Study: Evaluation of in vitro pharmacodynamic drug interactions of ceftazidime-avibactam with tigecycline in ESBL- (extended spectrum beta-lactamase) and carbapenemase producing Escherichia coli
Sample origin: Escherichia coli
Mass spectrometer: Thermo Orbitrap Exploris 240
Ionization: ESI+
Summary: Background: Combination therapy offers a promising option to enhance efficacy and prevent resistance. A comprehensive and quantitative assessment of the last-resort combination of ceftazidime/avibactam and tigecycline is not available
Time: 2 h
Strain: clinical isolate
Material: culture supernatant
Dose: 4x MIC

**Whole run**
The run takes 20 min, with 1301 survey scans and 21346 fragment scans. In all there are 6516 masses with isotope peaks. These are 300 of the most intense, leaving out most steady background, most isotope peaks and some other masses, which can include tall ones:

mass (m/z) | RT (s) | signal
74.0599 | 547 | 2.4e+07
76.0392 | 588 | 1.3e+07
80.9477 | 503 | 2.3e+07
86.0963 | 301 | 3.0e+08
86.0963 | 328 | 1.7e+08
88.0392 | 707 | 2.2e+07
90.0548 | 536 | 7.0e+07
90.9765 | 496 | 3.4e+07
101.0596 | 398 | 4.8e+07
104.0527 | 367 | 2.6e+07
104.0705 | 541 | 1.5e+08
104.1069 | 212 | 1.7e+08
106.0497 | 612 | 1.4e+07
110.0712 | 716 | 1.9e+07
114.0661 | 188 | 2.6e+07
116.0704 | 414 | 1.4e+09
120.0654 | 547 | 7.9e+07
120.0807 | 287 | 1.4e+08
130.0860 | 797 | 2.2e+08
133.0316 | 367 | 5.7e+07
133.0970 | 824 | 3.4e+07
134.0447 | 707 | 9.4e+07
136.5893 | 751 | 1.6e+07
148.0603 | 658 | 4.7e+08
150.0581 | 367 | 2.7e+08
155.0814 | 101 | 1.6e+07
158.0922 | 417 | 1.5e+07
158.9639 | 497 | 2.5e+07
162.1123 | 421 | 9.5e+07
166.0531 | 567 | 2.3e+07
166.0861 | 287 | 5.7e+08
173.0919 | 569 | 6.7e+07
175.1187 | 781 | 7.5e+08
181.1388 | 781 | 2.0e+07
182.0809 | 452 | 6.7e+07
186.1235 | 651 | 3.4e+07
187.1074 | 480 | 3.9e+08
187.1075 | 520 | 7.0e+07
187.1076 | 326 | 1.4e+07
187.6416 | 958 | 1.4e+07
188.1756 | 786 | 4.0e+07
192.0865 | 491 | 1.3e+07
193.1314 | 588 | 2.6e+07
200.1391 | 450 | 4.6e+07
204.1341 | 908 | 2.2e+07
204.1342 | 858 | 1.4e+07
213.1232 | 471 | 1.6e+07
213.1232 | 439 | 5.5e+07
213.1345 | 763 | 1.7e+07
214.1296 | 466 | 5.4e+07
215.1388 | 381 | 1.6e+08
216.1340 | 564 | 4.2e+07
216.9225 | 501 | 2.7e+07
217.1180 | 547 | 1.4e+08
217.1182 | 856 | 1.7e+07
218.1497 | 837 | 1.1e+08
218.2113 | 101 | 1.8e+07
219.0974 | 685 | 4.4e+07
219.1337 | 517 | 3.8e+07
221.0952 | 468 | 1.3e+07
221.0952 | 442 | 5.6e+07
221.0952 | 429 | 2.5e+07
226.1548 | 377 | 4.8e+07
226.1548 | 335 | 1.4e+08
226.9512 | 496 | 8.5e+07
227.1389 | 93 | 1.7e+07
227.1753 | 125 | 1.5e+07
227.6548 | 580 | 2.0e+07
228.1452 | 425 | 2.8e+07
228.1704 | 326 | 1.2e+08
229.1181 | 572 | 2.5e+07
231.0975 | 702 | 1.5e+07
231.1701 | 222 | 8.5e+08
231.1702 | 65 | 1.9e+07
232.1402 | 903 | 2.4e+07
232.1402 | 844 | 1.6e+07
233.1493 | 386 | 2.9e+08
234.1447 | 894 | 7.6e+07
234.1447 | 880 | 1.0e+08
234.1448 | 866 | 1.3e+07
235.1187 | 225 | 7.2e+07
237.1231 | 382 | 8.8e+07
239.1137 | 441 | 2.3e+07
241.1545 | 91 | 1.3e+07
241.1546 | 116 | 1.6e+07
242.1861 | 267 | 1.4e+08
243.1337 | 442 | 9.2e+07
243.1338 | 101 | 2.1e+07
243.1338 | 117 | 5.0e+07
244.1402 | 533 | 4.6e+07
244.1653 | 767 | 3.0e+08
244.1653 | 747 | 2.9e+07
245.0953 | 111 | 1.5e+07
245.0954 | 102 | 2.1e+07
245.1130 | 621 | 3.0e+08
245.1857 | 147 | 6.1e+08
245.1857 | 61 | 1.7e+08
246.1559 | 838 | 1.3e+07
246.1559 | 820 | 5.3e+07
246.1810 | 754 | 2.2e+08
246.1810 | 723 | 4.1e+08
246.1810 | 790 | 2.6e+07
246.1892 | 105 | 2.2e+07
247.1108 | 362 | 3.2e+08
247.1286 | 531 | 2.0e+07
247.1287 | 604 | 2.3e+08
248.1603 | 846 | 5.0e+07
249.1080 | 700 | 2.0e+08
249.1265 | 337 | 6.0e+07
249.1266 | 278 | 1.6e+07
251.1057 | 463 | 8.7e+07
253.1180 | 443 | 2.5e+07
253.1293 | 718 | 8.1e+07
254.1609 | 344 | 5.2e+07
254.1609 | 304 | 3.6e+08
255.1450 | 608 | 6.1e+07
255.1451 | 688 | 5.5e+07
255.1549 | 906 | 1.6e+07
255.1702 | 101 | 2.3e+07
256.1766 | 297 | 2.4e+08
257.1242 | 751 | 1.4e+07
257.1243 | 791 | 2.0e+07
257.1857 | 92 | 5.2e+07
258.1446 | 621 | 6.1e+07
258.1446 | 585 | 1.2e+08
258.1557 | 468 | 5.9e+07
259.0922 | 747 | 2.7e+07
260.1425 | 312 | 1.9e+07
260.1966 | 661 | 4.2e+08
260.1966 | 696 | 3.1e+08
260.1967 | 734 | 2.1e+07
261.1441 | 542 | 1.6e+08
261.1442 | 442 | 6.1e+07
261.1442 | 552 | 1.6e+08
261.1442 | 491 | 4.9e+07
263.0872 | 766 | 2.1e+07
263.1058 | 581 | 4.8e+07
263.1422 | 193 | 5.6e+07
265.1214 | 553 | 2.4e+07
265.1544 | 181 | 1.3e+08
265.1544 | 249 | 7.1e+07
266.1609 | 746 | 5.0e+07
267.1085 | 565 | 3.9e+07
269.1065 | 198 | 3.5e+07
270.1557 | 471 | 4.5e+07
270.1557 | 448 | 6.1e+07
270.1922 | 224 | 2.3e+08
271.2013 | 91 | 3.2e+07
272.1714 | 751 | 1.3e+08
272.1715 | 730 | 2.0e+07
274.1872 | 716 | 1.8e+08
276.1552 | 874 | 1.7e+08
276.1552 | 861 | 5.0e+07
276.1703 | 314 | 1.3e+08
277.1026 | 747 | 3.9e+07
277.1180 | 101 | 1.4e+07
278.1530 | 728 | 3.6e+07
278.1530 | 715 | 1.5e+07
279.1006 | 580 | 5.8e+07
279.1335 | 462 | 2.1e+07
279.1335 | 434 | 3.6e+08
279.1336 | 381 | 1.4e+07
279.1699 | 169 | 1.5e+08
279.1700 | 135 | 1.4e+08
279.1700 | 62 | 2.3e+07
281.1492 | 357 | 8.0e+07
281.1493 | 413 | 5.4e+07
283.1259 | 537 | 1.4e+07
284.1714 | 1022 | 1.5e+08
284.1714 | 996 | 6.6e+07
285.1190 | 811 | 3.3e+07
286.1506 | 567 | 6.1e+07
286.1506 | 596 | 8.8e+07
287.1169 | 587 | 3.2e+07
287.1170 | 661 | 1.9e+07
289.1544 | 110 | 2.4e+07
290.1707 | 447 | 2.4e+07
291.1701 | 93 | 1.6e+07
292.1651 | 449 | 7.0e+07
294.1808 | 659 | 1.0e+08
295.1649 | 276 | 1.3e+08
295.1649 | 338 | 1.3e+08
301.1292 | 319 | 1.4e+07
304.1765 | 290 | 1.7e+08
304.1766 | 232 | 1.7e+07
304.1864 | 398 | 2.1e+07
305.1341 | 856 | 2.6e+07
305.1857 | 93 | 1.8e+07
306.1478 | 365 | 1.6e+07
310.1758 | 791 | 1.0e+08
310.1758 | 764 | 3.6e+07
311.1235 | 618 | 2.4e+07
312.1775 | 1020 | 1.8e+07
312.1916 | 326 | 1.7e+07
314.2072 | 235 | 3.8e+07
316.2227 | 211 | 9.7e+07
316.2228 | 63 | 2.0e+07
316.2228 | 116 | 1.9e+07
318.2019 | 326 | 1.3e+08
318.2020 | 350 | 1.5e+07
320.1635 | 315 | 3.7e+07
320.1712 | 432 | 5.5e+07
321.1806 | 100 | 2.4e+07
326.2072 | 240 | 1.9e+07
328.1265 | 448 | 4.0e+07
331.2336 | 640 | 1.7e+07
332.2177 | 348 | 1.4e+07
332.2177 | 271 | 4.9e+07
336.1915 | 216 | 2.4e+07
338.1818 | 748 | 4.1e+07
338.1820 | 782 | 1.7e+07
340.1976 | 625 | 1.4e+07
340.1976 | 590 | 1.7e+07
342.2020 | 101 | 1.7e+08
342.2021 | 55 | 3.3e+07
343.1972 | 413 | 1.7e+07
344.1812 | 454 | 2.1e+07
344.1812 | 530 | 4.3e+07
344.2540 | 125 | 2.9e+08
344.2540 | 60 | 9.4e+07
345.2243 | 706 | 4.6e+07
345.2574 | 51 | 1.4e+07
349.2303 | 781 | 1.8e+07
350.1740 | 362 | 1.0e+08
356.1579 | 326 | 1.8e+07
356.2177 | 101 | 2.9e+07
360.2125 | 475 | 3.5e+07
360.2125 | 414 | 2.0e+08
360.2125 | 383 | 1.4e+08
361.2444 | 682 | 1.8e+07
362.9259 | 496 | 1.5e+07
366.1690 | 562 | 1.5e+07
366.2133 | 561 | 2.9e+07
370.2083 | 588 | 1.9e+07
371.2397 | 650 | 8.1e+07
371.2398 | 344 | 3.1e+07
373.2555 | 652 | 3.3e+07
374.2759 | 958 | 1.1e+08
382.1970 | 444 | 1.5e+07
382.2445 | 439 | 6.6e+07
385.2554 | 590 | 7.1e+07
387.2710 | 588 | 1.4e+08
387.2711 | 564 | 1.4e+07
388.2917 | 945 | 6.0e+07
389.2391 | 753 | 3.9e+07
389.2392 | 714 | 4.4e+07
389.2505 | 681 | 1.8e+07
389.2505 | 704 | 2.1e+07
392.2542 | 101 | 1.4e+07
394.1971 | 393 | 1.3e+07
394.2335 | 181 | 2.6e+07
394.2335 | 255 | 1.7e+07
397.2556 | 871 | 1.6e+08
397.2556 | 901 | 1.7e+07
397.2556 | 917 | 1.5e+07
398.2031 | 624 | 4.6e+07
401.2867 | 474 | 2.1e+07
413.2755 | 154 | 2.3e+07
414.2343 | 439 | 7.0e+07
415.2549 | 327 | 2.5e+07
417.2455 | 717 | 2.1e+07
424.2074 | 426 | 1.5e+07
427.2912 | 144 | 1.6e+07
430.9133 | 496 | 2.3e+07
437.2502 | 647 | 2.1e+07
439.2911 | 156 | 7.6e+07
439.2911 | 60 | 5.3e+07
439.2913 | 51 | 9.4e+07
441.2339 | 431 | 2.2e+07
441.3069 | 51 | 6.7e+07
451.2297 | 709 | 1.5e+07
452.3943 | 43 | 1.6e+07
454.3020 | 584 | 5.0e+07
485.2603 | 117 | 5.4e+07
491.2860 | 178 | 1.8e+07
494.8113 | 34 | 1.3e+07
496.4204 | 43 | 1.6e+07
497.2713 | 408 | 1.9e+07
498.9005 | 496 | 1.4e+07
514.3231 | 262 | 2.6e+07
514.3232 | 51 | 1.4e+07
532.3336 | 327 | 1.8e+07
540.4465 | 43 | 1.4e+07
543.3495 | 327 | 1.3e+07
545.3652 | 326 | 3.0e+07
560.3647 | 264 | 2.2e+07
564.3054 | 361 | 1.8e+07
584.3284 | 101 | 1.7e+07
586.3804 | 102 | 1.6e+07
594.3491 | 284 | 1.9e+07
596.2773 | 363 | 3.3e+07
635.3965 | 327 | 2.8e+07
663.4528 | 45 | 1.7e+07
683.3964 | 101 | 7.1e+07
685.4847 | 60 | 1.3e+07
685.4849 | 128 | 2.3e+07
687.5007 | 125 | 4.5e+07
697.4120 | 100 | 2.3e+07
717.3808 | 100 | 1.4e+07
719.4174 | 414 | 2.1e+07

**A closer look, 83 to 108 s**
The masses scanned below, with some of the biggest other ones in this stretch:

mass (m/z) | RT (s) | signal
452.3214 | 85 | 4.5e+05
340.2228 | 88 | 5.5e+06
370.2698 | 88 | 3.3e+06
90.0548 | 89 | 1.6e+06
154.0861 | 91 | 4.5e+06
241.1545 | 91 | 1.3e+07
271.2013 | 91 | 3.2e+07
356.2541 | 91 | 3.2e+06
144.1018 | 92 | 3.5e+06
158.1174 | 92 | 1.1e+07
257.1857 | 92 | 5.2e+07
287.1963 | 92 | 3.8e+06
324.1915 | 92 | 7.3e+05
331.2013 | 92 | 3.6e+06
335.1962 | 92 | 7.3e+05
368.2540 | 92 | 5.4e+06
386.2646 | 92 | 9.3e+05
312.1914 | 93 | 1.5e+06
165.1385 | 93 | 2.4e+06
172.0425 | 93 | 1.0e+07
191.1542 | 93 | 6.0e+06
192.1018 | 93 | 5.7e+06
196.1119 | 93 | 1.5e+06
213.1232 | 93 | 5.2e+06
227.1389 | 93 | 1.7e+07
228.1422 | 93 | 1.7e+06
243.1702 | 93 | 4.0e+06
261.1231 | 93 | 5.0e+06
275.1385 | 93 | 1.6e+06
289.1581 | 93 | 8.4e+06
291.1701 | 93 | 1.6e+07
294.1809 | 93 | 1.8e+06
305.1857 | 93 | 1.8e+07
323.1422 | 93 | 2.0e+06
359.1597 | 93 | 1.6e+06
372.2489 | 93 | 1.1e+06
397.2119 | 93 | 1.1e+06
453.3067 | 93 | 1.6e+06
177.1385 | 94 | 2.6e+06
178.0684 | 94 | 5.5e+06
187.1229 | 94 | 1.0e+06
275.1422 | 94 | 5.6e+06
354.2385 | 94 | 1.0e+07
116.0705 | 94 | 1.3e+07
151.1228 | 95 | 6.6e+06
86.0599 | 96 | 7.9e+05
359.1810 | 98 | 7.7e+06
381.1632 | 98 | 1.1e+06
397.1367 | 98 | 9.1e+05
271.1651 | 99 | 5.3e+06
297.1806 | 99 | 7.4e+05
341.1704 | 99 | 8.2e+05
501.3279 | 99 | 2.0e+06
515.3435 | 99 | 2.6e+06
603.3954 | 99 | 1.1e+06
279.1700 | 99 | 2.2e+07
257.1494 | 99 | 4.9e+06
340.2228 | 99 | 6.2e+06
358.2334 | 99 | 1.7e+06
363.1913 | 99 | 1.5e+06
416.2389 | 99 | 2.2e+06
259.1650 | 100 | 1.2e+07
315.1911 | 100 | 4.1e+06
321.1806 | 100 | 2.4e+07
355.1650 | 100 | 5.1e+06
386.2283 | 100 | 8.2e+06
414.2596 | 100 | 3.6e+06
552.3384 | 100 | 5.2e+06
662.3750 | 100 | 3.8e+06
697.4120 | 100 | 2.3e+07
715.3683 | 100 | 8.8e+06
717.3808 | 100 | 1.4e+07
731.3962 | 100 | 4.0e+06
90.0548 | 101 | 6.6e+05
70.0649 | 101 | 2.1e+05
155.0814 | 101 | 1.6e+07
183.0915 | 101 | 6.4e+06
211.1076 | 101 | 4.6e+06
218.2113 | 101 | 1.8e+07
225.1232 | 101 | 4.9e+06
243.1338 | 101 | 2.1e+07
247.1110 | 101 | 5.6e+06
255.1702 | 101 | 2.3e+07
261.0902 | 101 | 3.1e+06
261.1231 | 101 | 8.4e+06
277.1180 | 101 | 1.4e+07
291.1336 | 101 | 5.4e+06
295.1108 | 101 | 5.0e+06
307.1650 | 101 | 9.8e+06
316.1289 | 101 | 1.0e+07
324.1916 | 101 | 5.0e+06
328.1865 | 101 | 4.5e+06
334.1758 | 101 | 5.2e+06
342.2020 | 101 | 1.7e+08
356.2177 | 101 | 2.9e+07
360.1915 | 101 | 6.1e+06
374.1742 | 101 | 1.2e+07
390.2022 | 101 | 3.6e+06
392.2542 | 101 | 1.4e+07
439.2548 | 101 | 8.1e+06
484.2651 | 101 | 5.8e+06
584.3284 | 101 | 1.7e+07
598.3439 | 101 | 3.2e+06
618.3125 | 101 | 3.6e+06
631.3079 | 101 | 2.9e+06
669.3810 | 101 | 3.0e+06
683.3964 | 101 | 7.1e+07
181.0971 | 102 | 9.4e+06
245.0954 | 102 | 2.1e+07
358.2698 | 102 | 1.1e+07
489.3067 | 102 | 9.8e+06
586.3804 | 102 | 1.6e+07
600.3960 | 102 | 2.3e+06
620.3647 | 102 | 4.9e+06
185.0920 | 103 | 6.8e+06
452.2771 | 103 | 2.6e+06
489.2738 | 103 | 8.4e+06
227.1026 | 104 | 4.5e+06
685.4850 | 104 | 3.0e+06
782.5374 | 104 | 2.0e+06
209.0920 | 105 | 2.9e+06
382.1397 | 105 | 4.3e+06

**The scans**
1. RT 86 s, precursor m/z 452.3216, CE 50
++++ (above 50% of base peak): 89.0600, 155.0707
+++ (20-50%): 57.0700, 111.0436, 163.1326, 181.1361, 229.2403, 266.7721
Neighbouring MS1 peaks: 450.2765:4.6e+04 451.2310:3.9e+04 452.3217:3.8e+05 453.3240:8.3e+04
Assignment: Composition C22H46NO8+; not identified further. Estimated probability 1.00.
Assigned peaks:
- 57.0700: C4H9+
- 89.0600: C4H9O2+
- 111.0436: C6H7O2+
- 155.0707: C8H11O3+
- 163.1326: C8H19O3+

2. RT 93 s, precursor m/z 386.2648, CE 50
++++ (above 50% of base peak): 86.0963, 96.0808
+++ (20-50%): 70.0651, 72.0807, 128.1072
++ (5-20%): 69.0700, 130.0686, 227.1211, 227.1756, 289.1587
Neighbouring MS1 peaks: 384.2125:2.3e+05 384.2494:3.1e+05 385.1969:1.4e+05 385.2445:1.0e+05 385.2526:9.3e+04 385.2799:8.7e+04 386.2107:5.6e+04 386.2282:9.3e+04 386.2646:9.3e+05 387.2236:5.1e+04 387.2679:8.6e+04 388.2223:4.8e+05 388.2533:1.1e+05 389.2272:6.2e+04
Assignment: Tentative composition C19H36N3O5+. Estimated probability 0.58.
Assigned peaks:
- 69.0700: C5H9+
- 70.0651: C4H8N+
- 72.0807: C4H10N+
- 86.0963: C5H12N+
- 96.0808: C6H10N+
- 128.1072: C7H14NO+
- 227.1756: C12H23N2O2+

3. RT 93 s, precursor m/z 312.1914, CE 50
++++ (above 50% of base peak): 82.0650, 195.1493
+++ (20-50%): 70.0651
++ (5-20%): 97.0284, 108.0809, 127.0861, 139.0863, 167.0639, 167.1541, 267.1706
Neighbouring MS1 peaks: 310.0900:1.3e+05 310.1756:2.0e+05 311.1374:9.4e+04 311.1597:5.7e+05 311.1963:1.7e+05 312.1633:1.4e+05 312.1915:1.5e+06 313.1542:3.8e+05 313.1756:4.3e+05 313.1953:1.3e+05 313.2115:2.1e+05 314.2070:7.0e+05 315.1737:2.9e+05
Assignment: Tentative composition C15H26N3O4+. Estimated probability 0.53.
Assigned peaks:
- 70.0651: C4H8N+
- 82.0650: C5H8N+
- 97.0284: C5H5O2+
- 108.0809: C7H10N+
- 127.0861: C6H11N2O+
- 139.0863: C7H11N2O+
- 167.1541: C10H19N2+
- 195.1493: C11H19N2O+
- 267.1706: C14H23N2O3+

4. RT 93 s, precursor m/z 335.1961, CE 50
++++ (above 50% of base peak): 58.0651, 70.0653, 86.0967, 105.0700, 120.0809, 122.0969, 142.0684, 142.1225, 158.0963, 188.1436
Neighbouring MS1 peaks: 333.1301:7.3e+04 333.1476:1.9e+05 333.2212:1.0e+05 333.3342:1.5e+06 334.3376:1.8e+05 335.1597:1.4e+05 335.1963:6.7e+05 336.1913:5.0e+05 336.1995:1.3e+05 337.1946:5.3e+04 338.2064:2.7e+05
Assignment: Likely formula C18H26N2O4 ([M+H]+, ion C18H27N2O4+). Estimated probability 0.83.
Assigned peaks:
- 58.0651: C3H8N+
- 70.0653: C4H8N+
- 86.0967: C5H12N+
- 105.0700: C8H9+
- 120.0809: C8H10N+
- 122.0969: C8H12N+
- 142.1225: C8H16NO+
- 158.0963: C11H12N+
- 188.1436: C13H18N+

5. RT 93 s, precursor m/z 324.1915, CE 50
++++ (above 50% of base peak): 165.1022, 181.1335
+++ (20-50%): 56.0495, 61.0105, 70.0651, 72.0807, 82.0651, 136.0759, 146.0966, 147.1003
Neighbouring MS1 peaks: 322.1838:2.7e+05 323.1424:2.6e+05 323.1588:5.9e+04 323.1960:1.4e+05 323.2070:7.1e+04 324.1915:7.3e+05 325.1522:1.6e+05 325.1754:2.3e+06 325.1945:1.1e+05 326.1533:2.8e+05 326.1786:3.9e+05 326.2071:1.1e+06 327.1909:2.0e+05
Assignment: Tentative composition C16H26N3O4+. A better scan would help confirm this. Estimated probability 0.72.
Assigned peaks:
- 56.0495: C3H6N+
- 70.0651: C4H8N+
- 72.0807: C4H10N+
- 82.0651: C5H8N+
- 136.0759: C8H10NO+
- 146.0966: C10H12N+
- 165.1022: C9H13N2O+
- 181.1335: C10H17N2O+

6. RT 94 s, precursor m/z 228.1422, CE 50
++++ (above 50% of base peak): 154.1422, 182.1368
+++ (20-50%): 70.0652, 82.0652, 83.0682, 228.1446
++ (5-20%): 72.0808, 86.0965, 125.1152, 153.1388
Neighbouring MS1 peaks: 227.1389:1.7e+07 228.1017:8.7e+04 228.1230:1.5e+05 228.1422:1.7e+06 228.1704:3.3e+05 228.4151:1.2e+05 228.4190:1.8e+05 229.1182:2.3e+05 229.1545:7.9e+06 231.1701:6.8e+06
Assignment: Composition C11H19N2O3+; not identified further. The selected precursor is its M+1 isotope peak.

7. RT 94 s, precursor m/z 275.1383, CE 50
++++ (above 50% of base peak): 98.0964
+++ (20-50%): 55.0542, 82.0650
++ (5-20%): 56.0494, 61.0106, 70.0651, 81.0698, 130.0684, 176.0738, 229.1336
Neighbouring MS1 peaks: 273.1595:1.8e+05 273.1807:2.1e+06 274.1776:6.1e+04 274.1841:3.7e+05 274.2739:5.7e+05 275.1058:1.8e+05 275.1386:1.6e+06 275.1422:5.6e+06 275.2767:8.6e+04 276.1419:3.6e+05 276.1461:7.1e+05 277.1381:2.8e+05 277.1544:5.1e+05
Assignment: Likely formula C15H18N2O3 ([M+H]+, ion C15H19N2O3+). A better scan would help confirm this. Estimated probability 0.91. The spectrum may be mixed.
Assigned peaks:
- 55.0542: C4H7+
- 56.0494: C3H6N+
- 70.0651: C4H8N+
- 81.0698: C6H9+
- 82.0650: C5H8N+
- 98.0964: C6H12N+
- 229.1336: C14H17N2O+

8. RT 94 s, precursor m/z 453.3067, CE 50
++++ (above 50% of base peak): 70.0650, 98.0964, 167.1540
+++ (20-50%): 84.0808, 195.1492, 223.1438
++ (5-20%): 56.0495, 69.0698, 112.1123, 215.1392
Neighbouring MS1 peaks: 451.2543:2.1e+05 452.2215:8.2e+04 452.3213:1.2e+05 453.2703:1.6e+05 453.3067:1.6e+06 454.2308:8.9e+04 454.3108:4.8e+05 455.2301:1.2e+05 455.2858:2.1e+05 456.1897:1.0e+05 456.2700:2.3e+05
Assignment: Tentative composition C23H41N4O5+. Estimated probability 0.69.
Assigned peaks:
- 56.0495: C3H6N+
- 69.0698: C5H9+
- 70.0650: C4H8N+
- 84.0808: C5H10N+
- 98.0964: C6H12N+
- 112.1123: C7H14N+
- 167.1540: C10H19N2+
- 195.1492: C11H19N2O+
- 215.1392: C10H19N2O3+
- 223.1438: C12H19N2O2+

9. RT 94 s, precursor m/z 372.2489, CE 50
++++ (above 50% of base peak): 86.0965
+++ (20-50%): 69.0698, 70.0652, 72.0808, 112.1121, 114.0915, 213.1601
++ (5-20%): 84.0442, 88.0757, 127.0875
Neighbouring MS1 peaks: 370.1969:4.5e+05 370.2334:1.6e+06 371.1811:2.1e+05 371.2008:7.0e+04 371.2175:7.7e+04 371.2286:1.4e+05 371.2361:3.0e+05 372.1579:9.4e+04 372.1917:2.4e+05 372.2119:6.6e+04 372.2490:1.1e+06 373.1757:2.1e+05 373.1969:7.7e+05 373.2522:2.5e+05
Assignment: Tentative composition C18H34N3O5+. This ion alone may not settle the call. Estimated probability 0.89.
Assigned peaks:
- 69.0698: C5H9+
- 70.0652: C4H8N+
- 72.0808: C4H10N+
- 84.0442: C4H6NO+
- 86.0965: C5H12N+
- 88.0757: C4H10NO+
- 112.1121: C7H14N+
- 114.0915: C6H12NO+
- 127.0875: C6H11N2O+
- 213.1601: C11H21N2O2+

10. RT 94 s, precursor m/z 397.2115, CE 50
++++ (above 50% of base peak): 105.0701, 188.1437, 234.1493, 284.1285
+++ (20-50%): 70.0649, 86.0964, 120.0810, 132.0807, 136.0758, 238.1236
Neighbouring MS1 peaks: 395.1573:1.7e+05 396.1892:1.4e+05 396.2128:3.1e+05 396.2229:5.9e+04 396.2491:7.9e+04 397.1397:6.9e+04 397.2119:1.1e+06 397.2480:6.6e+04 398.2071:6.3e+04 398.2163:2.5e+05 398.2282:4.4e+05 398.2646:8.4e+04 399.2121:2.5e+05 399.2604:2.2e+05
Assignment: Tentative composition C23H29N2O4+. Estimated probability 0.64.
Assigned peaks:
- 70.0649: C4H8N+
- 86.0964: C5H12N+
- 105.0701: C8H9+
- 120.0810: C8H10N+
- 132.0807: C9H10N+
- 136.0758: C8H10NO+
- 188.1437: C13H18N+
- 234.1493: C14H20NO2+
- 284.1285: C17H18NO3+

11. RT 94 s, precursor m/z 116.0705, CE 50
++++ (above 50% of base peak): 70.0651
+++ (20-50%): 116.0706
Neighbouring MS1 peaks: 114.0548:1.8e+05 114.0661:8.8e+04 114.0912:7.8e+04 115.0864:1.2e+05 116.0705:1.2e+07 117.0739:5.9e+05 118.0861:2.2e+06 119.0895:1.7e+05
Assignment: Likely formula C5H9NO2 ([M+H]+, ion C5H10NO2+). Estimated probability 0.78. Likely class: Carboxylic acids and derivatives. A better scan would help confirm this.
Ranked candidates for C5H9NO2 [M+H]+:
- Proline, O=C(O)C1CCCN1 (33%)
- not listed (67%)
Assigned peaks:
- 70.0651: C4H8N+
- 116.0706: C5H10NO2+ precursor

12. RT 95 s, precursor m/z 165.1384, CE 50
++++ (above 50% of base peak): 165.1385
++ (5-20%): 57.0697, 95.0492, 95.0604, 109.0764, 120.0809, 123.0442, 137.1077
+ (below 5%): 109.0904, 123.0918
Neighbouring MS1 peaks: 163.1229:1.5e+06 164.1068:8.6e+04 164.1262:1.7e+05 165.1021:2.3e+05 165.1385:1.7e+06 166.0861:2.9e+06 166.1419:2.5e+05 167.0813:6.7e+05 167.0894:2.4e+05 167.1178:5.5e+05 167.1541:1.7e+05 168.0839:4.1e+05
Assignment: Tentative composition C10H17N2+. Estimated probability 0.90.
Assigned peaks:
- 57.0697: C4H9+
- 95.0604: C5H7N2+
- 109.0764: C6H9N2+
- 120.0809: C8H10N+
- 123.0918: C7H11N2+
- 137.1077: C8H13N2+
- 165.1385: C10H17N2+ precursor

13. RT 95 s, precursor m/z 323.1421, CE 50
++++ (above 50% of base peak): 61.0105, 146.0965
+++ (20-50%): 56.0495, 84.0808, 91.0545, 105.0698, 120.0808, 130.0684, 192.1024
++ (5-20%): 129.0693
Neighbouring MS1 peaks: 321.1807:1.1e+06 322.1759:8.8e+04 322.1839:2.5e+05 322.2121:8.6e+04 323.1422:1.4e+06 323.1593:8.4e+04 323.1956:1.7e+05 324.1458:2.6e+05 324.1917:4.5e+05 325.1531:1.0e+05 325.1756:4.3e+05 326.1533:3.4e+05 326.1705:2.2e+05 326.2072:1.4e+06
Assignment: Likely formula C16H22N2O3S ([M+H]+, ion C16H23N2O3S+). Estimated probability 0.76. Likely class: Carboxylic acids and derivatives.
Assigned peaks:
- 56.0495: C3H6N+
- 61.0105: C2H5S+
- 84.0808: C5H10N+
- 91.0545: C7H7+
- 105.0698: C8H9+
- 120.0808: C8H10N+
- 129.0693: C10H9+
- 130.0684: C6H12NS+
- 146.0965: C10H12N+
- 192.1024: C11H14NO2+

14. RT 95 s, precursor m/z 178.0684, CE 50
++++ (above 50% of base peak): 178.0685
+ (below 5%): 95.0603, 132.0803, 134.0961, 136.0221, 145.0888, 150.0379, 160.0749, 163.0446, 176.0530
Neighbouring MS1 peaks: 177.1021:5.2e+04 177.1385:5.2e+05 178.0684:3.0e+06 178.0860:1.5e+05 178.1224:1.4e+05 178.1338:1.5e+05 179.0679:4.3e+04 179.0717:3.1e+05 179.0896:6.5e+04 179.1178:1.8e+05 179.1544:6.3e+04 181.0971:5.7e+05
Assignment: Composition C10H12NS+; not identified further. Estimated probability 0.98.
Assigned peaks:
- 132.0803: C9H10N+
- 134.0961: C9H12N+
- 136.0221: C7H6NS+
- 145.0888: C10H11N+•
- 150.0379: C8H8NS+
- 163.0446: C9H9NS+•
- 178.0685: C10H12NS+ precursor

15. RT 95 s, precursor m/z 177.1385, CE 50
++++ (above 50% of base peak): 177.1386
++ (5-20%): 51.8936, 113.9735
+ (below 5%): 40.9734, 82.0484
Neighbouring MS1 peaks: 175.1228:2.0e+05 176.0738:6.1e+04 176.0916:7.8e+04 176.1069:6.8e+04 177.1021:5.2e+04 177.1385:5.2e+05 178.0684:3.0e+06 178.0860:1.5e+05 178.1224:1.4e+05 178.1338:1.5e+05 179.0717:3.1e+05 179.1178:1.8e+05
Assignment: Tentative composition C11H17N2+.

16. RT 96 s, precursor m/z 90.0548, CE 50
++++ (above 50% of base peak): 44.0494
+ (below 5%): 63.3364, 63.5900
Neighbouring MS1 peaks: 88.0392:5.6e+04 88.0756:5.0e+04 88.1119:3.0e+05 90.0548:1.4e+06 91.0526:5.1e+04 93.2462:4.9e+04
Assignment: Likely formula C3H7NO2 ([M+H]+, ion C3H8NO2+). A better scan would help confirm this. Estimated probability 0.78.
Ranked candidates for C3H7NO2 [M+H]+:
- Sarcosine, CNCC(=O)O (33%)
- not listed (67%)
Assigned peaks:
- 44.0494: C2H6N+

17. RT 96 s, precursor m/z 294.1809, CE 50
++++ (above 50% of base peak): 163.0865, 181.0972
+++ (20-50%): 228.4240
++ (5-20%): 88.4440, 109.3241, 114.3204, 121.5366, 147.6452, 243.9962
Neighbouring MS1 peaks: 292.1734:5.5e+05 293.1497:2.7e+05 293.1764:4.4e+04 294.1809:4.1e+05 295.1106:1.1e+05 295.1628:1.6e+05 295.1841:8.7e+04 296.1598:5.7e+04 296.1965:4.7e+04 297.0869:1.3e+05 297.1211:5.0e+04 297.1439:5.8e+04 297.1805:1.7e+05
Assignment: Likely formula C15H23N3O3 ([M+H]+, ion C15H24N3O3+). Estimated probability 0.79.
Assigned peaks:
- 163.0865: C9H11N2O+
- 181.0972: C9H13N2O2+

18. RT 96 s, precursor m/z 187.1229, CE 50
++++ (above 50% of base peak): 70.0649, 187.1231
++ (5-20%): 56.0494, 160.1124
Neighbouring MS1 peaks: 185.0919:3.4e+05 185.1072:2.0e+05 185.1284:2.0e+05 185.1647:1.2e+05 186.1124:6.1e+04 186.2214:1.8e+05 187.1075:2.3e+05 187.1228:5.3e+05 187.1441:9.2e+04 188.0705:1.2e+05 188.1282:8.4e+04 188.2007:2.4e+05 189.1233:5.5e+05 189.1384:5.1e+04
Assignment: Composition C12H15N2+; not identified further. Estimated probability 0.99.
Ranked candidates for C12H14N2 [M+H]+:
- 4-phenylpiperidine-4-carbonitrile, N#CC1(c2ccccc2)CCNCC1 (13%)
- 2-phenyl-2-pyrrolidin-1-ylacetonitrile, N#CC(c1ccccc1)N1CCCC1 (4%)
- not listed (83%)
Assigned peaks:
- 56.0494: C3H6N+
- 70.0649: C4H8N+
- 160.1124: C11H14N+
- 187.1231: C12H15N2+ precursor

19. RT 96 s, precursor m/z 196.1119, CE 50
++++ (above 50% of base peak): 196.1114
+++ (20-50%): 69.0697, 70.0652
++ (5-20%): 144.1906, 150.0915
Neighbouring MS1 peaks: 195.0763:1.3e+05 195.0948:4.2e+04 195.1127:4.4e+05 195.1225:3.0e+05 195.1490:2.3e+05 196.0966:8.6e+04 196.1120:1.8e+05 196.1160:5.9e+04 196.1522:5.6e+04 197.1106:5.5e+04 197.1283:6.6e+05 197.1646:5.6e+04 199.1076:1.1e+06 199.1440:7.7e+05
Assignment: Composition C14H14N+; not identified further. Estimated probability 0.95.
Assigned peaks:
- 69.0697: C5H9+
- 70.0652: C4H8N+
- 196.1114: C14H14N+ precursor

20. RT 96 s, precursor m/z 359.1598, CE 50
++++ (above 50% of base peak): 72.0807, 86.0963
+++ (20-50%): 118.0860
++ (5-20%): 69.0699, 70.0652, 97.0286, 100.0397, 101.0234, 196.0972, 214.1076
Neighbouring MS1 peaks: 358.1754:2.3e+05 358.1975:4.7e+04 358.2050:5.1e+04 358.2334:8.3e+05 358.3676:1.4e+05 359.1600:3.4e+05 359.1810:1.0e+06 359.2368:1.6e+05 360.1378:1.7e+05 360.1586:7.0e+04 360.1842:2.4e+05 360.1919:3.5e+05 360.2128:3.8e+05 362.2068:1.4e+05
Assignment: Likely formula C19H22N2O5 ([M+H]+, ion C19H23N2O5+). Estimated probability 0.89. Likely class: Carboxylic acids and derivatives. A better scan would help confirm this. The spectrum may be mixed.
Assigned peaks:
- 69.0699: C5H9+
- 70.0652: C4H8N+
- 72.0807: C4H10N+
- 86.0963: C5H12N+
- 97.0286: C5H5O2+
- 100.0397: C4H6NO2+
- 101.0234: C4H5O3+
- 118.0860: C5H12NO2+
- 196.0972: C10H14NO3+
- 214.1076: C10H16NO4+

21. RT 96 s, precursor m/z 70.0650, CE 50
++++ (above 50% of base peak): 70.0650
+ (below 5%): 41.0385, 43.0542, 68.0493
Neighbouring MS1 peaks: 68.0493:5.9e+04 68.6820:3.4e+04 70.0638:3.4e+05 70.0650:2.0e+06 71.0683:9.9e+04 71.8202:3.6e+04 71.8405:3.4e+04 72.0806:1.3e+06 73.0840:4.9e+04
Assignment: Composition C4H8N+; not identified further. Estimated probability 0.99.
Assigned peaks:
- 41.0385: C3H5+
- 43.0542: C3H7+
- 70.0650: C4H8N+ precursor

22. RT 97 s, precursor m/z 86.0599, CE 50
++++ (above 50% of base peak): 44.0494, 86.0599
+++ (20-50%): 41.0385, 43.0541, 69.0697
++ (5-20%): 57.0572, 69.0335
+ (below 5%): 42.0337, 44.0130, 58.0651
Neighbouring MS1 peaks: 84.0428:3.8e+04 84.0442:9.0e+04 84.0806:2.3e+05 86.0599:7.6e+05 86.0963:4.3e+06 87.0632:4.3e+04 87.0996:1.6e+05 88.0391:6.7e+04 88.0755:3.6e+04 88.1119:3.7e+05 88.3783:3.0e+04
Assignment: Likely formula C4H7NO ([M+H]+, ion C4H8NO+). Estimated probability 0.90. The spectrum may be mixed.
Ranked candidates for C4H7NO [M+H]+:
- pyrrolidin-3-one, O=C1CCNC1 (10%)
- 2-methylazetidin-3-one, CC1NCC1=O (3%)
- not listed (87%)
Assigned peaks:
- 41.0385: C3H5+
- 42.0337: C2H4N+
- 43.0541: C3H7+
- 44.0494: C2H6N+
- 69.0335: C4H5O+
- 86.0599: C4H8NO+ precursor

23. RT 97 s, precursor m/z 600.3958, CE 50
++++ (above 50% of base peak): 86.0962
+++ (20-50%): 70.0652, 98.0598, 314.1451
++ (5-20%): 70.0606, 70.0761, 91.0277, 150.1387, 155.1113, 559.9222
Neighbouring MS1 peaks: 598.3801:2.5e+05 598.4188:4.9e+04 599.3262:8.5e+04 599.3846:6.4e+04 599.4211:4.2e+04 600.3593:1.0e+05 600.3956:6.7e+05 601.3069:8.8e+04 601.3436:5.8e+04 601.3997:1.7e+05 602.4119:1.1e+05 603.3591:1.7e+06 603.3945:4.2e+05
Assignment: By mass alone: 98.0598 C5H8NO+, 86.0962 C5H12N+, 70.0652 C4H8N+. Ranked ion formulas (unconfirmed): C28H58NO12+, score 0.30. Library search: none.

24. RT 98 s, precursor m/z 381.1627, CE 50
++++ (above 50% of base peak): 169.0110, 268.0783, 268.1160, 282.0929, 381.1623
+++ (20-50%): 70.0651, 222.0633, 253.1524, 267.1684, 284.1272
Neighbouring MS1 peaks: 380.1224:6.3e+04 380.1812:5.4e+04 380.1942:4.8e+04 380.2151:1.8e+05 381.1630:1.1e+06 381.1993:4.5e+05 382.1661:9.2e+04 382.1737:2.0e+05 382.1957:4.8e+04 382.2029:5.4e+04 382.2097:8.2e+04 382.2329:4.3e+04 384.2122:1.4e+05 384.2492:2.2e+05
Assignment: Likely formula C16H26N2O7 ([M+Na]+, ion C16H26N2NaO7+). Estimated probability 0.97. Likely class: Carboxylic acids and derivatives.
Ranked candidates for C16H26N2O7 [M+Na]+:
- CC(C)CC(NC(=O)C(=O)CCC(=O)O)C(=O)NC(C(=O)O)C(C)C (in silico) (12%)
- CCC(C)C(NC(=O)C(=O)CCC(=O)O)C(=O)NC(C(=O)O)C(C)C (in silico) (6%)
- not listed (82%)
Assigned peaks:
- 70.0651: C4H8N+
- 169.0110: C5H6NaO5+
- 253.1524: C11H22N2NaO3+
- 267.1684: C12H24N2NaO3+
- 268.0783: C10H15NNaO6+
- 268.1160: C11H19NNaO5+
- 381.1623: C16H26N2NaO7+ precursor

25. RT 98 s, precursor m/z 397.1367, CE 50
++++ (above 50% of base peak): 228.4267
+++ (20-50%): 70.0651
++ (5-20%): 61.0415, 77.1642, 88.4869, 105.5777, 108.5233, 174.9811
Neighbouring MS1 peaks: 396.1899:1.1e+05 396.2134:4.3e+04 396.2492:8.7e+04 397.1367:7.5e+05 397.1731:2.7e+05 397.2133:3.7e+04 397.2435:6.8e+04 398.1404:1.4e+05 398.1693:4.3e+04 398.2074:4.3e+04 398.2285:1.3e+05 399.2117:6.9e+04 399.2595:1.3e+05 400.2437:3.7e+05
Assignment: Elutes with scan 24, and together they fit one molecule, C16H26N2O7, as [M+Na]+ there and [M+K]+ here. That would make the ion C16H26KN2O7+.

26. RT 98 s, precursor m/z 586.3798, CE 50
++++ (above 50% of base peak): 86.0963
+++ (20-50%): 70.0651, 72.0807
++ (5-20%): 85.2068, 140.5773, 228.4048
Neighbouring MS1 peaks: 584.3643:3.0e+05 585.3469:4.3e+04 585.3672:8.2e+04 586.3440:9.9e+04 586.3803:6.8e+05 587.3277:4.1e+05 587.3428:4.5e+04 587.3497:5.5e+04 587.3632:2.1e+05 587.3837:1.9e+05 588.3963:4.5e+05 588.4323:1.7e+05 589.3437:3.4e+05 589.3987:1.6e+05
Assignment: Tentative composition C28H52N5O8+. Estimated probability 0.63.
Assigned peaks:
- 70.0651: C4H8N+
- 72.0807: C4H10N+
- 86.0963: C5H12N+

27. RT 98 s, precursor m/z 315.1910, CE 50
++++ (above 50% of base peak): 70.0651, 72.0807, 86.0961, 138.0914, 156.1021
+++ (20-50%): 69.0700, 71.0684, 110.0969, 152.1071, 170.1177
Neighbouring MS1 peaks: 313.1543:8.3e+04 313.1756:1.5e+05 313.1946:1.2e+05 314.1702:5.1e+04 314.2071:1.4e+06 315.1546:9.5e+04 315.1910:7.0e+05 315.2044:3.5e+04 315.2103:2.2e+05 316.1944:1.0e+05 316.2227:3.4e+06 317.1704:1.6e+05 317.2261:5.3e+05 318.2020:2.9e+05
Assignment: Tentative composition C15H27N2O5+. Estimated probability 0.65.
Assigned peaks:
- 69.0700: C5H9+
- 70.0651: C4H8N+
- 72.0807: C4H10N+
- 86.0961: C5H12N+
- 110.0969: C7H12N+
- 138.0914: C8H12NO+
- 152.1071: C9H14NO+
- 156.1021: C8H14NO2+
- 170.1177: C9H16NO2+

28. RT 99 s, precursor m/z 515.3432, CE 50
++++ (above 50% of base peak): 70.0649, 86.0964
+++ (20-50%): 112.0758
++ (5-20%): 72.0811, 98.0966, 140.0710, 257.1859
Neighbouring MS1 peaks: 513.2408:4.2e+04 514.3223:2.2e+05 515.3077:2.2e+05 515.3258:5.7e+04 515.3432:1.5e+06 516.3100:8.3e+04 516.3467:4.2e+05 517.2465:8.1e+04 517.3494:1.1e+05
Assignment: By mass alone: 112.0758 C6H10NO+, 98.0966 C6H12N+, 86.0964 C5H12N+, 72.0811 C4H10N+, 70.0649 C4H8N+. Ranked ion formulas (unconfirmed): C25H47N4O7+, score 0.24. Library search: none.

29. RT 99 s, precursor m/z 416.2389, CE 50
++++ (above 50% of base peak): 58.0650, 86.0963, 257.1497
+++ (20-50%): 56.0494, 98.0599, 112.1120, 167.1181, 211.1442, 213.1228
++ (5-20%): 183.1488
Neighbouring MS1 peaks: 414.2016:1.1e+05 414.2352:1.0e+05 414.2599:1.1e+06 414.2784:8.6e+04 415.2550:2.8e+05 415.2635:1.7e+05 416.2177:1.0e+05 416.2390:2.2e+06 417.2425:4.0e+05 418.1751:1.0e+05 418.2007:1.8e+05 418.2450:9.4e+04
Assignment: Tentative composition C19H34N3O7+. Estimated probability 0.55.
Assigned peaks:
- 56.0494: C3H6N+
- 58.0650: C3H8N+
- 86.0963: C5H12N+
- 98.0599: C5H8NO+
- 112.1120: C7H14N+
- 167.1181: C9H15N2O+
- 183.1488: C10H19N2O+
- 211.1442: C11H19N2O2+
- 213.1228: C10H17N2O3+
- 257.1497: C12H21N2O4+

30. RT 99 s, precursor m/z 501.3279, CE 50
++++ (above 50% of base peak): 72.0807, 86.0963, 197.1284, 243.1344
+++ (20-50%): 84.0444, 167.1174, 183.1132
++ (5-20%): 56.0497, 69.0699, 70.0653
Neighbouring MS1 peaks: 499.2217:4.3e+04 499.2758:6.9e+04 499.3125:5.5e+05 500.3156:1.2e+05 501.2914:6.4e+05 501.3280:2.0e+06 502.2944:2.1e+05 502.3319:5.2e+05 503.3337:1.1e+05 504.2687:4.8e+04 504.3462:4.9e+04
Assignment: By mass alone: 167.1174 C9H15N2O+, 86.0963 C5H12N+, 84.0444 C4H6NO+, 72.0807 C4H10N+, 70.0653 C4H8N+, 69.0699 C5H9+, 56.0497 C3H6N+. Ranked ion formulas (unconfirmed): C24H45N4O7+, score 0.47. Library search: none.

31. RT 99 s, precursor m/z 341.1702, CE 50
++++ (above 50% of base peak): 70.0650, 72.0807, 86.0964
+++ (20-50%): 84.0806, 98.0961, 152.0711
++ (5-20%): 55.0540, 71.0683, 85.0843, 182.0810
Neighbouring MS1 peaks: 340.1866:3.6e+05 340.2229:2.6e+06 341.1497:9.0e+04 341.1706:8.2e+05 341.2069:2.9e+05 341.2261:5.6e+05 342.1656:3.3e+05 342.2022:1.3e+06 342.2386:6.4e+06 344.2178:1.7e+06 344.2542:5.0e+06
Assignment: Tentative composition C16H25N2O6+. Estimated probability 0.70. The spectrum may be mixed.
Assigned peaks:
- 55.0540: C4H7+
- 70.0650: C4H8N+
- 72.0807: C4H10N+
- 84.0806: C5H10N+
- 86.0964: C5H12N+
- 98.0961: C6H12N+
- 152.0711: C8H10NO2+
- 182.0810: C9H12NO3+

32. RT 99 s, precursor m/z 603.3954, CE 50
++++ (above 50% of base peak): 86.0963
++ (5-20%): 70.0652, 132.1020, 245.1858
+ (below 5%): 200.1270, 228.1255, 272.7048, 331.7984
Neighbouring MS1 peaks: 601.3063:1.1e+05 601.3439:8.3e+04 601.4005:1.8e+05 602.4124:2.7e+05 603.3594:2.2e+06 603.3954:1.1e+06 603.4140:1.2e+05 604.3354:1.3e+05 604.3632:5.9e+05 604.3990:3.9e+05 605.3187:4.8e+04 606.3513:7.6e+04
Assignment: Ranked ion formulas (unconfirmed): C29H55N4O9+, score 0.53. If C29H55N4O9+: peaks explained: 245.1858 C12H25N2O3+, 132.1020 C6H14NO2+, 86.0963 C5H12N+, 70.0652 C4H8N+. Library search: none. The spectrum may be mixed.

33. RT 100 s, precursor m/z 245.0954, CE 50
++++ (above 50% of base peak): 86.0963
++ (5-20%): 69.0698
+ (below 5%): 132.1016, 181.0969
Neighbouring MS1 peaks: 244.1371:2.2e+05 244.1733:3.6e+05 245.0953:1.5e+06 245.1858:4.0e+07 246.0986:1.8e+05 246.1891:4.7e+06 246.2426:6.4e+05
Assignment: Likely formula C10H16N2O3S ([M+H]+, ion C10H17N2O3S+). Estimated probability 0.76. The spectrum may be mixed.
Ranked candidates for C10H16N2O3S [M+H]+:
- Cyclo(L-Pro-OMet), C[S+]([O-])CCC1NC(=O)C2CCCN2C1=O (15%)
- not listed (85%)
Assigned peaks:
- 69.0698: C5H9+
- 86.0963: C5H12N+

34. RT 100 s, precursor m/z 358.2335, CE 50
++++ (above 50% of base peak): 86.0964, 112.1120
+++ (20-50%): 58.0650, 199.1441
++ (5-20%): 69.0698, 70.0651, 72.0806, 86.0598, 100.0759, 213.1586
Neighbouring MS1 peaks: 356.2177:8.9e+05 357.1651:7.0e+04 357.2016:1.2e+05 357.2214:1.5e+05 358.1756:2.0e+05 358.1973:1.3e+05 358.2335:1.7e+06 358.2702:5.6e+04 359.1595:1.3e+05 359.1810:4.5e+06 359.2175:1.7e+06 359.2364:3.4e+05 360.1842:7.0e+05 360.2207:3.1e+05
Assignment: Likely formula C17H31N3O5 ([M+H]+, ion C17H32N3O5+). Estimated probability 0.82.
Assigned peaks:
- 58.0650: C3H8N+
- 69.0698: C5H9+
- 70.0651: C4H8N+
- 72.0806: C4H10N+
- 86.0598: C4H8NO+
- 86.0964: C5H12N+
- 100.0759: C5H10NO+
- 112.1120: C7H14N+
- 199.1441: C10H19N2O2+

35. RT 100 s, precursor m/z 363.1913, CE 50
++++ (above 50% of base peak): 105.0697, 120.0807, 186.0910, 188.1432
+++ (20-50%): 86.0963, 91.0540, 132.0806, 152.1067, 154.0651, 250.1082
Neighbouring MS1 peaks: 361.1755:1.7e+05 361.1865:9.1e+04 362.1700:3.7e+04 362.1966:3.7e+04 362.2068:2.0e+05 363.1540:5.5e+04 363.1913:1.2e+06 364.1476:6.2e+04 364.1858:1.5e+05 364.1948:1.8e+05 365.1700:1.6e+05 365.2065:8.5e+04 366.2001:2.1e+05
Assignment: Tentative composition C19H27N2O5+. Estimated probability 0.82.
Assigned peaks:
- 86.0963: C5H12N+
- 91.0540: C7H7+
- 105.0697: C8H9+
- 120.0807: C8H10N+
- 132.0806: C9H10N+
- 152.1067: C9H14NO+
- 154.0651: C11H8N+
- 186.0910: C12H12NO+
- 188.1432: C13H18N+
- 250.1082: C13H16NO4+

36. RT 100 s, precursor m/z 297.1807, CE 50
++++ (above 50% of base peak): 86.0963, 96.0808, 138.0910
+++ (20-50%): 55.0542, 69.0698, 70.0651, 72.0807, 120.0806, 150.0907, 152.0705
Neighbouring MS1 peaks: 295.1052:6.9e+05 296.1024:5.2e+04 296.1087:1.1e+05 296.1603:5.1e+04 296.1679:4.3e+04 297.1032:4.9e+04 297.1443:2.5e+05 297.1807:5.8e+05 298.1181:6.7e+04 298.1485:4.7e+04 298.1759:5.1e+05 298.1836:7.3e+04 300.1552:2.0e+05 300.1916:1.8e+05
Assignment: Tentative composition C15H25N2O4+. Estimated probability 0.84.
Assigned peaks:
- 55.0542: C4H7+
- 69.0698: C5H9+
- 70.0651: C4H8N+
- 72.0807: C4H10N+
- 86.0963: C5H12N+
- 96.0808: C6H10N+
- 120.0806: C8H10N+
- 138.0910: C8H12NO+
- 150.0907: C9H12NO+
- 152.0705: C8H10NO2+

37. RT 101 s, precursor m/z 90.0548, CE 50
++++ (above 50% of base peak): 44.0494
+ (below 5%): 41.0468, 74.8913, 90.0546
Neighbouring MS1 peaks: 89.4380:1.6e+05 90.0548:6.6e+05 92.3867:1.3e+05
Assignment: Likely formula C3H7NO2 ([M+H]+, ion C3H8NO2+). Estimated probability 0.83.
Ranked candidates for C3H7NO2 [M+H]+:
- Alanine, CC(N)C(=O)O (34%)
- Sarcosine, CNCC(=O)O (3%)
- beta-Alanine, NCCC(=O)O (3%)
- not listed (60%)
Assigned peaks:
- 44.0494: C2H6N+
- 90.0546: C3H8NO2+ precursor

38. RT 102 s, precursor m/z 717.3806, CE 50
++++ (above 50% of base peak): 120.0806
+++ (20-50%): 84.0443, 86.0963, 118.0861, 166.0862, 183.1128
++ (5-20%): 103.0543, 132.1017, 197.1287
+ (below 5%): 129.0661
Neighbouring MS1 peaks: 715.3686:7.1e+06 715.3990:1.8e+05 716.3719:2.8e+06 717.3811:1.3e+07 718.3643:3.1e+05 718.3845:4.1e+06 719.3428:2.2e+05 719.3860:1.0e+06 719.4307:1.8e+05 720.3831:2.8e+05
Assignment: Formula C35H51F2N8O4P ([M+H]+), rings plus double bonds: 14. No structure assigned.
Assigned peaks:
- 84.0443: C4H6NO+
- 86.0963: C5H12N+
- 120.0806: C8H10N+

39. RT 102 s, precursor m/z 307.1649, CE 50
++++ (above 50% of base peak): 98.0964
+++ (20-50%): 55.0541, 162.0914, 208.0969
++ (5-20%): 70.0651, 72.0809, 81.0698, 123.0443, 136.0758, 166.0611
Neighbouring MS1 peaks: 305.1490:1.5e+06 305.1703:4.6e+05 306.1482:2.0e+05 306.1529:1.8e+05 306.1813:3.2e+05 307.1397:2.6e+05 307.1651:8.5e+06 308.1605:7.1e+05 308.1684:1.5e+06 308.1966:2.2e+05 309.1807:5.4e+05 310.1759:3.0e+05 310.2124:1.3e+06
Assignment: Likely formula C16H22N2O4 ([M+H]+, ion C16H23N2O4+). Estimated probability 0.93. Likely class: Carboxylic acids and derivatives.
Assigned peaks:
- 55.0541: C4H7+
- 70.0651: C4H8N+
- 72.0809: C4H10N+
- 81.0698: C6H9+
- 98.0964: C6H12N+
- 123.0443: C7H7O2+
- 136.0758: C8H10NO+
- 162.0914: C10H12NO+
- 208.0969: C11H14NO3+

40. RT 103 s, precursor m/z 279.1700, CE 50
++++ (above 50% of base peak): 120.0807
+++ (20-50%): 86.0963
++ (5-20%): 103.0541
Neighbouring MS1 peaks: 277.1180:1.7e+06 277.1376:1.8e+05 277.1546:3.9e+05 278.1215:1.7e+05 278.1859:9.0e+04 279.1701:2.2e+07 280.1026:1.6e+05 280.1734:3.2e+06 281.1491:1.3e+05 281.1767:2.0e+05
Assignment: [M+H]+ of C15H22N2O3; a weak lead is H-Phe-Leu-OH, CC(C)CC(NC(=O)C(N)Cc1ccccc1)C(=O)O or something close to it. Estimated probability 0.55. Likely class: Carboxylic acids and derivatives.
Assigned peaks:
- 86.0963: C5H12N+
- 103.0541: C8H7+
- 120.0807: C8H10N+

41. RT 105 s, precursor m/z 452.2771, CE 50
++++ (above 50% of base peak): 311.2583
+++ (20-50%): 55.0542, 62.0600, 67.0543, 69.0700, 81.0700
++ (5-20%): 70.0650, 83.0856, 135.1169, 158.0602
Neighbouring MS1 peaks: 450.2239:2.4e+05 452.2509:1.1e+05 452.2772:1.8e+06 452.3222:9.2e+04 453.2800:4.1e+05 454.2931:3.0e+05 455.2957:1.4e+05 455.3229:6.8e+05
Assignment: Lipid: LPE 16:1 (C21H42NO7P, [M+H]+).
Assigned peaks:
- 55.0542: C4H7+
- 62.0600: C2H8NO+
- 67.0543: C5H7+
- 69.0700: C5H9+
- 70.0650: C4H8N+
- 81.0700: C6H9+
- 83.0856: C6H11+
- 135.1169: C10H15+
- 158.0602: C10H8NO+
- 311.2583: C19H35O3+

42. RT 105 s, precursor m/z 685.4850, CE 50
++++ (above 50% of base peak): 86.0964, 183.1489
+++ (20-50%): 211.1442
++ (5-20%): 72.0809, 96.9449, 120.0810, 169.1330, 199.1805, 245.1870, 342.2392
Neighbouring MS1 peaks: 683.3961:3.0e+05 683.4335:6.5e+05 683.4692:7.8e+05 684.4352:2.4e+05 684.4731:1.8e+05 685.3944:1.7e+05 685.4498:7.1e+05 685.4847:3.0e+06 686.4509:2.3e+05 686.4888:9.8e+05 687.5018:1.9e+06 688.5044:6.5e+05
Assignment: By mass alone: 169.1330 C9H17N2O+, 120.0810 C8H10N+, 86.0964 C5H12N+, 72.0809 C4H10N+. Ranked ion formulas (unconfirmed): C34H65N6O8+, score 0.33; C33H69N2O12+, score 0.27. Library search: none.

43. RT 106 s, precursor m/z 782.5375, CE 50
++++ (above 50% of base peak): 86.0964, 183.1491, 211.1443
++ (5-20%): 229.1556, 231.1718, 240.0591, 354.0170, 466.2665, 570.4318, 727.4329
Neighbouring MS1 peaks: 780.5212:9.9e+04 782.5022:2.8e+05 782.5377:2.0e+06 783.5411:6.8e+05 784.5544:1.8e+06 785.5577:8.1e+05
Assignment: By mass alone: 86.0964 C5H12N+. No confident formula. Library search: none.

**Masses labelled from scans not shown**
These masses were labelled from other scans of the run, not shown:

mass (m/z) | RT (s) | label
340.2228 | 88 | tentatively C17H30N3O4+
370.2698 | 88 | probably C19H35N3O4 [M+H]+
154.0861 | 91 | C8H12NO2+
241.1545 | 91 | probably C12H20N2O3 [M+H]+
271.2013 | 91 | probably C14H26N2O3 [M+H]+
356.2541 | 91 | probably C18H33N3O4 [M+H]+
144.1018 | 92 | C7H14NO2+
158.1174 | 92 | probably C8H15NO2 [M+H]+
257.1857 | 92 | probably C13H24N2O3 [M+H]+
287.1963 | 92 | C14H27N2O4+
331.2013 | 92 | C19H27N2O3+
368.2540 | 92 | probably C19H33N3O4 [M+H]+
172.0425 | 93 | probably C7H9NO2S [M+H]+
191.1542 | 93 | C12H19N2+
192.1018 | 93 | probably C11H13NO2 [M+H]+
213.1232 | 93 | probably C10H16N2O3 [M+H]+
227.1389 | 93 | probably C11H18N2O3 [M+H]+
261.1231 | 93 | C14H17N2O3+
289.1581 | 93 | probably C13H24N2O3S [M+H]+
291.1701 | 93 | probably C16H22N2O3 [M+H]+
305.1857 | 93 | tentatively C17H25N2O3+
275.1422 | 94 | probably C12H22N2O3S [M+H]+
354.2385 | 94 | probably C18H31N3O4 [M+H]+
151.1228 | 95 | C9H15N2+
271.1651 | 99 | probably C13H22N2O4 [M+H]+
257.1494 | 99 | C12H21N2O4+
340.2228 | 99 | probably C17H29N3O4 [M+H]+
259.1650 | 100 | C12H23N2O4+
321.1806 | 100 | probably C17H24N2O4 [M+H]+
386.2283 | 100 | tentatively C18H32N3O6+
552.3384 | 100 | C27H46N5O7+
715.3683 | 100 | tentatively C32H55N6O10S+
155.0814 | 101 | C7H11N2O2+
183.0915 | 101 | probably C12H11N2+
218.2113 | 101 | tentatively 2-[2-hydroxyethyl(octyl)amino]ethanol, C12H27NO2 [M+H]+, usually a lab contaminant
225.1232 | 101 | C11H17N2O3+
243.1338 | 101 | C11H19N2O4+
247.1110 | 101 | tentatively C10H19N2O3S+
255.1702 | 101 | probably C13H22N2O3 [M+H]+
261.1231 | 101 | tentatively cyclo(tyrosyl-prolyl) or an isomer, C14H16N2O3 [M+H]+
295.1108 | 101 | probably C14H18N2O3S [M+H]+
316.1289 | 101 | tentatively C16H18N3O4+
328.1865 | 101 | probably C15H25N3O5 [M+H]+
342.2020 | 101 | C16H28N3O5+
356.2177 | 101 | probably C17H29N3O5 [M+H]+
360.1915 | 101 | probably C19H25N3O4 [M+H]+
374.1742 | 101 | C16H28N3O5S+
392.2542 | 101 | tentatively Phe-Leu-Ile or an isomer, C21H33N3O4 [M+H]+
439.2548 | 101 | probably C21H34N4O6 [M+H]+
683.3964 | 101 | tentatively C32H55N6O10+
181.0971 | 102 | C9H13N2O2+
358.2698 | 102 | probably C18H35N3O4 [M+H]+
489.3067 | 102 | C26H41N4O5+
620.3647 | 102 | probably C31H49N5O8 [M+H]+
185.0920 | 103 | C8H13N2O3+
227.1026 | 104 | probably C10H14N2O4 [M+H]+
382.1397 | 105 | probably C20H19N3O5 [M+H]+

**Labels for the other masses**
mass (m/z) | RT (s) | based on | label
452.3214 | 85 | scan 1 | C22H46NO8+
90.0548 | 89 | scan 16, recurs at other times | probably C3H7NO2 [M+H]+ (perhaps background, or a peak's tail)
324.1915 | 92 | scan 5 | tentatively C16H26N3O4+
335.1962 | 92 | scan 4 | probably C18H26N2O4 [M+H]+
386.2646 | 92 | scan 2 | tentatively C19H36N3O5+
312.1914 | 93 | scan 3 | tentatively C15H26N3O4+
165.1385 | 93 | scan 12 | tentatively C10H17N2+
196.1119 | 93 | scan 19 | C14H14N+
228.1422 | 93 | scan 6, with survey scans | probably an isotope peak of 227.1389
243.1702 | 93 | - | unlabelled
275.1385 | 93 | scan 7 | probably C15H18N2O3 [M+H]+ (the spectrum may be mixed)
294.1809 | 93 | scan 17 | probably C15H23N3O3 [M+H]+
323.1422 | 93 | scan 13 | probably C16H22N2O3S [M+H]+
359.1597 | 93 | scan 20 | probably C19H22N2O5 [M+H]+ (the spectrum may be mixed)
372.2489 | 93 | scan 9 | tentatively C18H34N3O5+
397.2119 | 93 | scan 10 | tentatively C23H29N2O4+
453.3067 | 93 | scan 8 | tentatively C23H41N4O5+
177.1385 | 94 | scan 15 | tentatively C11H17N2+
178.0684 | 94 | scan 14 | C10H12NS+
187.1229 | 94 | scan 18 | C12H15N2+
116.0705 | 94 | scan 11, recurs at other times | probably C5H9NO2 [M+H]+ (perhaps background, or a peak's tail)
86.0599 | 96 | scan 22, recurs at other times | probably C4H7NO [M+H]+ (the spectrum may be mixed) (perhaps background, or a peak's tail)
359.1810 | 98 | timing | probably [M+H]+ of the molecule that gives 381.1632 (C16H26N2O7)
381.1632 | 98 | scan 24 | probably C16H26N2O7 [M+Na]+
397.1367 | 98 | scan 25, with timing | probably [M+K]+ of the molecule that gives 381.1632 (C16H26N2O7)
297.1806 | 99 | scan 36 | tentatively C15H25N2O4+
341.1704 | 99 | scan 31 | tentatively C16H25N2O6+ (the spectrum may be mixed)
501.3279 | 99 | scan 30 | unlabelled
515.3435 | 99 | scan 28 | unlabelled
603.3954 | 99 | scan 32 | unlabelled
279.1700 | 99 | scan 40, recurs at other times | tentatively H-Phe-Leu-OH or an isomer, C15H22N2O3 [M+H]+ (perhaps background, or a peak's tail)
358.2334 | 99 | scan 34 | probably C17H31N3O5 [M+H]+
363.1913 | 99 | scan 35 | tentatively C19H27N2O5+
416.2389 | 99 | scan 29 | tentatively C19H34N3O7+
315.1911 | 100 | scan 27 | tentatively C15H27N2O5+
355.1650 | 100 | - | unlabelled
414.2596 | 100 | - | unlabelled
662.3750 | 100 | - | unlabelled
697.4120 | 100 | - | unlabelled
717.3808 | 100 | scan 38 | probably C35H51F2N8O4P [M+H]+
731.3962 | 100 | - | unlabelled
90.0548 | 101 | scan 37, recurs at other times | probably C3H7NO2 [M+H]+ (perhaps background, or a peak's tail)
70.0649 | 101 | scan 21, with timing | C4H8N+, probably an in-source fragment of the molecule that gives 586.3804 (tentatively C28H52N5O8+)
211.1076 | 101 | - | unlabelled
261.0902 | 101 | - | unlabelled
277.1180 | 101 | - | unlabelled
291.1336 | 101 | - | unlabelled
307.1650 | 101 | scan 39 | probably C16H22N2O4 [M+H]+
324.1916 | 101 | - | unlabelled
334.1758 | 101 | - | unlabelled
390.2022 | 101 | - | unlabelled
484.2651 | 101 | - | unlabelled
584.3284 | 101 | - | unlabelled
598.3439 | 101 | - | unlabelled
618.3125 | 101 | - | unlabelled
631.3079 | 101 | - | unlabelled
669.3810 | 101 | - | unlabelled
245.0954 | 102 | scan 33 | probably C10H16N2O3S [M+H]+ (the spectrum may be mixed)
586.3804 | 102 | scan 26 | tentatively C28H52N5O8+
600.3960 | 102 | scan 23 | unlabelled
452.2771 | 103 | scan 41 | LPE 16:1, C21H42NO7P [M+H]+
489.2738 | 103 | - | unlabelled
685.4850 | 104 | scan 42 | unlabelled
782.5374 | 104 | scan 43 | unlabelled
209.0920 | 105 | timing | probably [M+H-H2O]+ of the molecule that gives 227.1026 (C10H14N2O4)

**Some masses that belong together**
- At 98 s, 3 masses probably come from one molecule, C16H26N2O7: 381.1632 [M+Na]+, 359.1810 [M+H]+ and 397.1367 [M+K]+.
- At 104 s, 2 masses probably come from one molecule, C10H14N2O4: 227.1026 [M+H]+ and 209.0920 [M+H-H2O]+.